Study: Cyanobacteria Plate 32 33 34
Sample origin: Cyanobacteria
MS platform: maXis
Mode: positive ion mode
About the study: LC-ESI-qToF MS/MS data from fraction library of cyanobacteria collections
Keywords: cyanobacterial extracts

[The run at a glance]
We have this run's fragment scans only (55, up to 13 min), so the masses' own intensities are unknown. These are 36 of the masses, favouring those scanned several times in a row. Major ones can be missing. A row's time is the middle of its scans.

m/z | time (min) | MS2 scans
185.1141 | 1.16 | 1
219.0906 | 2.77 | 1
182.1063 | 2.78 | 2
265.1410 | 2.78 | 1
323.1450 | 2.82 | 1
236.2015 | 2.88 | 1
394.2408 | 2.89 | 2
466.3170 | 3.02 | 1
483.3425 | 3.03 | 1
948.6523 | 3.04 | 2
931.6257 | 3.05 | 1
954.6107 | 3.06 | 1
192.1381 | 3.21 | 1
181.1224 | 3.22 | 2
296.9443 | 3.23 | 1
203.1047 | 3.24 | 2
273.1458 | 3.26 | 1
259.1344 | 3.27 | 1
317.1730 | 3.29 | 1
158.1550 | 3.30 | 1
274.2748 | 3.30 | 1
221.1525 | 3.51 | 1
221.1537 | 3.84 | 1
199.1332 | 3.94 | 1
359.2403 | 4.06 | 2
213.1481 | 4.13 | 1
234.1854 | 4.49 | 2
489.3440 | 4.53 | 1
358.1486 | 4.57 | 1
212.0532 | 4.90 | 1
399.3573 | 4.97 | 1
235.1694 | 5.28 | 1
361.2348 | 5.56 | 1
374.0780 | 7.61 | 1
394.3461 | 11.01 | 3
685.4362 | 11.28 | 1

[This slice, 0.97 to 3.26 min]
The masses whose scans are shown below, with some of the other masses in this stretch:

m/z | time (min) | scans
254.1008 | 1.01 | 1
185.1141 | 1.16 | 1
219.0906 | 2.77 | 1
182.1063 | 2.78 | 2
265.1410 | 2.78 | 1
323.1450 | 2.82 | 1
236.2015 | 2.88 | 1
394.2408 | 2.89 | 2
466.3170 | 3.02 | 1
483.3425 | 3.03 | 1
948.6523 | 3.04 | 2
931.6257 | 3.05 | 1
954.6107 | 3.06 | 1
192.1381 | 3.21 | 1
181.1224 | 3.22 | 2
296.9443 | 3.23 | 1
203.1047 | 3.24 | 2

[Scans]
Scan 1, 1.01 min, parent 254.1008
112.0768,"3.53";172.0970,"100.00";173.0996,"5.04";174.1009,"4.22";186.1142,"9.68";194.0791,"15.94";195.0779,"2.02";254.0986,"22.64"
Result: Ion C10H17NNaO5+, likely [M+Na]+ of C10H17NO5; structure open. (p = 0.91). Likely class: Carboxylic acids and derivatives.
Candidates for C10H17NO5 [M+Na]+, with the chance of each: 2-[acetyl(2-acetyloxyethyl)amino]ethyl acetate, CC(=O)OCCN(CCOC(C)=O)C(C)=O: 0.42; (2-acetamido-3-acetyloxybutyl) acetate, CC(=O)NC(COC(C)=O)C(C)OC(C)=O: 0.04; CC(=O)OCC(COC(C)=O)N(C)C(C)=O (in silico): 0.03; none of these: 0.51
Fragment ions: 254.0986 = C10H17NNaO5+ precursor; 194.0791 = C8H13NNaO3+; 172.0970 = C8H14NO3+

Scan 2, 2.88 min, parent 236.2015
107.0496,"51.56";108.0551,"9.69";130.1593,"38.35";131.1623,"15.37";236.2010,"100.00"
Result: Ion C15H26NO+, likely [M+H]+ of C15H25NO; structure open. (p = 0.99).
Candidates for C15H25NO [M+H]+, with the chance of each: 2-[(dibutylamino)methyl]phenol, CCCCN(CCCC)Cc1ccccc1O: 0.18; 2-[(octylamino)methyl]phenol, CCCCCCCCNCc1ccccc1O: 0.07; 4-[(octylamino)methyl]phenol, CCCCCCCCNCc1ccc(O)cc1: 0.04; 2-[[bis(2-methylpropyl)amino]methyl]phenol, CC(C)CN(Cc1ccccc1O)CC(C)C: 0.04; 2-[(2-ethylhexylamino)methyl]phenol, CCCCC(CC)CNCc1ccccc1O: 0.03; none of these: 0.64
Fragment ions: 236.2010 = C15H26NO+ precursor; 130.1593 = C8H20N+; 107.0496 = C7H7O+

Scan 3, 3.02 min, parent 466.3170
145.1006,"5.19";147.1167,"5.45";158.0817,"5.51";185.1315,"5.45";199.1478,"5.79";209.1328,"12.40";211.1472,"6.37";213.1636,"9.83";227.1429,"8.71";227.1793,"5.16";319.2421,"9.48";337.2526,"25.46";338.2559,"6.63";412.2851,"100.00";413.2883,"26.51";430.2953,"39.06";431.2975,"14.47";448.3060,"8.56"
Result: [M+H]+ of glycocholic acid (C26H43NO6); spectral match. CC(CCC(=O)NCC(=O)O)C1CCC2C3C(O)CC4CC(O)CCC4(C)C3CC(O)C12C.
Fragment ions: 448.3060 = C26H42NO5+; 430.2953 = C26H40NO4+; 412.2851 = C26H38NO3+; 337.2526 = C24H33O+; 319.2421 = C24H31+; 227.1793 = C17H23+; 227.1429 = C16H19O+; 213.1636 = C16H21+; 211.1472 = C16H19+; 209.1328 = C16H17+; 199.1478 = C15H19+; 185.1315 = C14H17+; 158.0817 = C7H12NO3+ (*C(C)CCC(=O)NCC(=O)O)

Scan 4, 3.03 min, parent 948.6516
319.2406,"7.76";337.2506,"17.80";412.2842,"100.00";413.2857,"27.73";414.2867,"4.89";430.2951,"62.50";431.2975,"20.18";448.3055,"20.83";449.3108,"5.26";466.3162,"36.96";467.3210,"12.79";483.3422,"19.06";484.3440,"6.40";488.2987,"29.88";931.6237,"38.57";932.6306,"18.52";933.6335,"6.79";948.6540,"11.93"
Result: Elutes with scan 3, and together they fit one molecule, C26H43NO6, as [M+H]+ there and [2M+NH4]+ here. So this ion is probably C52H90N3O12+.
Fragment ions: 948.6540 = C52H90N3O12+ precursor; 932.6306 = C52H88N2O12+•; 931.6237 = C52H87N2O12+; 483.3422 = C26H47N2O6+; 466.3162 = C26H44NO6+; 448.3055 = C26H42NO5+; 430.2951 = C26H40NO4+; 412.2842 = C26H38NO3+; 319.2406 = C24H31+

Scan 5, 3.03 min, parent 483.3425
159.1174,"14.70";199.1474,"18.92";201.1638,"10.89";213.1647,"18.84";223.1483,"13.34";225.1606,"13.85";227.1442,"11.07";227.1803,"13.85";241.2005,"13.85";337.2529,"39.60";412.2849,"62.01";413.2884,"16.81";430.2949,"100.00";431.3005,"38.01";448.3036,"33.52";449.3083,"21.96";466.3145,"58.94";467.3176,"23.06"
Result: Elutes with scan 3, and together they fit one molecule, C26H43NO6, as [M+H]+ there and [M+NH4]+ here. glycocholic acid, CC(CCC(=O)NCC(=O)O)C1CCC2C3C(O)CC4CC(O)CCC4(C)C3CC(O)C12C or a close isomer (C26H43NO6, [M+NH4]+). (p = 0.94). Likely class: Steroids and steroid derivatives.
Candidates for C26H43NO6 [M+NH4]+, with the chance of each: glycocholic acid, CC(CCC(=O)NCC(=O)O)C1CCC2C3C(O)CC4CC(O)CCC4(C)C3CC(O)C12C: 0.45; CC(CCC(=O)NCC(=O)O)C1CCC2C3(O)CCC4CC(O)CCC4(C)C3CC(O)C12C: 0.07; CC(CCC(=O)NCC(=O)O)C1CCC2C3CC(O)C4CC(O)CCC4(C)C3CC(O)C12C: 0.04; none of these: 0.44
Fragment ions: 466.3145 = C26H44NO6+; 448.3036 = C26H42NO5+; 430.2949 = C26H40NO4+; 412.2849 = C26H38NO3+; 337.2529 = C24H33O+; 227.1803 = C17H23+; 227.1442 = C16H19O+; 225.1606 = C12H21N2O2+; 223.1483 = C17H19+; 213.1647 = C16H21+; 201.1638 = C15H21+; 199.1474 = C15H19+; 159.1174 = C12H15+

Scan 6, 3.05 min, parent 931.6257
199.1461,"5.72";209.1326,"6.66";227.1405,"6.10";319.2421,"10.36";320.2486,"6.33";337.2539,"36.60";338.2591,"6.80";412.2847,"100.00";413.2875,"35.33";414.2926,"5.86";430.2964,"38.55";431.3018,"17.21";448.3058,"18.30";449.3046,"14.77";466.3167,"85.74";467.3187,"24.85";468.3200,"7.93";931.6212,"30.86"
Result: Elutes with scan 3, and the two masses fit one molecule, C26H43NO6, as [M+H]+ there and [2M+H]+ here. The ion is then C52H87N2O12+.
Fragment ions: 931.6212 = C52H87N2O12+ precursor; 466.3167 = C26H44NO6+; 449.3046 = C30H41O3+; 448.3058 = C26H42NO5+; 430.2964 = C26H40NO4+; 412.2847 = C26H38NO3+; 337.2539 = C24H33O+; 319.2421 = C24H31+; 209.1326 = C16H17+

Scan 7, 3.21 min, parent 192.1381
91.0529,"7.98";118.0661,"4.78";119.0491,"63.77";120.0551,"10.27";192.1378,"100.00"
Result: Ion formula C12H18NO+; adduct and structure open. (p = 1.00). Likely class: Benzene and substituted derivatives.
Fragment ions: 192.1378 = C12H18NO+ precursor; 119.0491 = C8H7O+; 118.0661 = C8H8N+

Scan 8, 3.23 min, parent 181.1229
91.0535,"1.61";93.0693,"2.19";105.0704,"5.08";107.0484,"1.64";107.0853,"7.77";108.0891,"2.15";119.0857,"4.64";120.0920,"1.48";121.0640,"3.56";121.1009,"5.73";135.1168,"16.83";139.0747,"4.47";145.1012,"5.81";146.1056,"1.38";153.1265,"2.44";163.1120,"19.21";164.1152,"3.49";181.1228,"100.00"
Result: [M+H]+ of C11H16O2. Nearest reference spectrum Dihydroactinidiolide, CC1(C)CCCC2(C)OC(=O)C=C12; the fit is partial, so an isomer is as likely.
Fragment ions: 181.1228 = C11H17O2+ precursor; 163.1120 = C11H15O+; 153.1265 = C10H17O+; 145.1012 = C11H13+; 139.0747 = C8H11O2+; 135.1168 = C10H15+; 121.1009 = C9H13+; 119.0857 = C9H11+; 107.0853 = C8H11+; 93.0693 = C7H9+

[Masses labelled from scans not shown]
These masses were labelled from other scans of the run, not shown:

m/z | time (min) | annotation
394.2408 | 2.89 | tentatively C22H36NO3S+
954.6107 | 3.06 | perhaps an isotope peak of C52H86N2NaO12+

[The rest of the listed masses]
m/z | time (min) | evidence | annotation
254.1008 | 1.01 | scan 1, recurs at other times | probably C10H17NO5 [M+Na]+ (perhaps background, or a peak's tail)
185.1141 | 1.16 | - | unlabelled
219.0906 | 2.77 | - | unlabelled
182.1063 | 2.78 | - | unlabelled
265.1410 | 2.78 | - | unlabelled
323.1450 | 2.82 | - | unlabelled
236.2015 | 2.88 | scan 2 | probably C15H25NO [M+H]+
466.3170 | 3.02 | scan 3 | putatively glycocholic acid, C26H43NO6 [M+H]+
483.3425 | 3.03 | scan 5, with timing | probably [M+NH4]+ of the molecule that gives 466.3170 (putatively glycocholic acid)
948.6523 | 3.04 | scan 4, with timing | probably [2M+NH4]+ of the molecule that gives 466.3170 (putatively glycocholic acid)
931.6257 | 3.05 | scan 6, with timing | probably [2M+H]+ of the molecule that gives 466.3170 (putatively glycocholic acid)
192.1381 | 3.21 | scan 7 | C12H18NO+
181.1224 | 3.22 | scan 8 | tentatively Dihydroactinidiolide or an isomer, C11H16O2 [M+H]+
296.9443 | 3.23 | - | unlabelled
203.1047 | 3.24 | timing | probably [M+Na]+ of the molecule that gives 181.1224 (tentatively Dihydroactinidiolide or an isomer)

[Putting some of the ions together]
- At 3.02 min, 4 masses probably come from one molecule, putatively glycocholic acid (C26H43NO6): 466.3170 [M+H]+, 483.3425 [M+NH4]+, 931.6257 [2M+H]+ and 948.6523 [2M+NH4]+.
- At 3.22 min, 2 masses probably come from one molecule, tentatively Dihydroactinidiolide or an isomer (C11H16O2): 181.1224 [M+H]+ and 203.1047 [M+Na]+.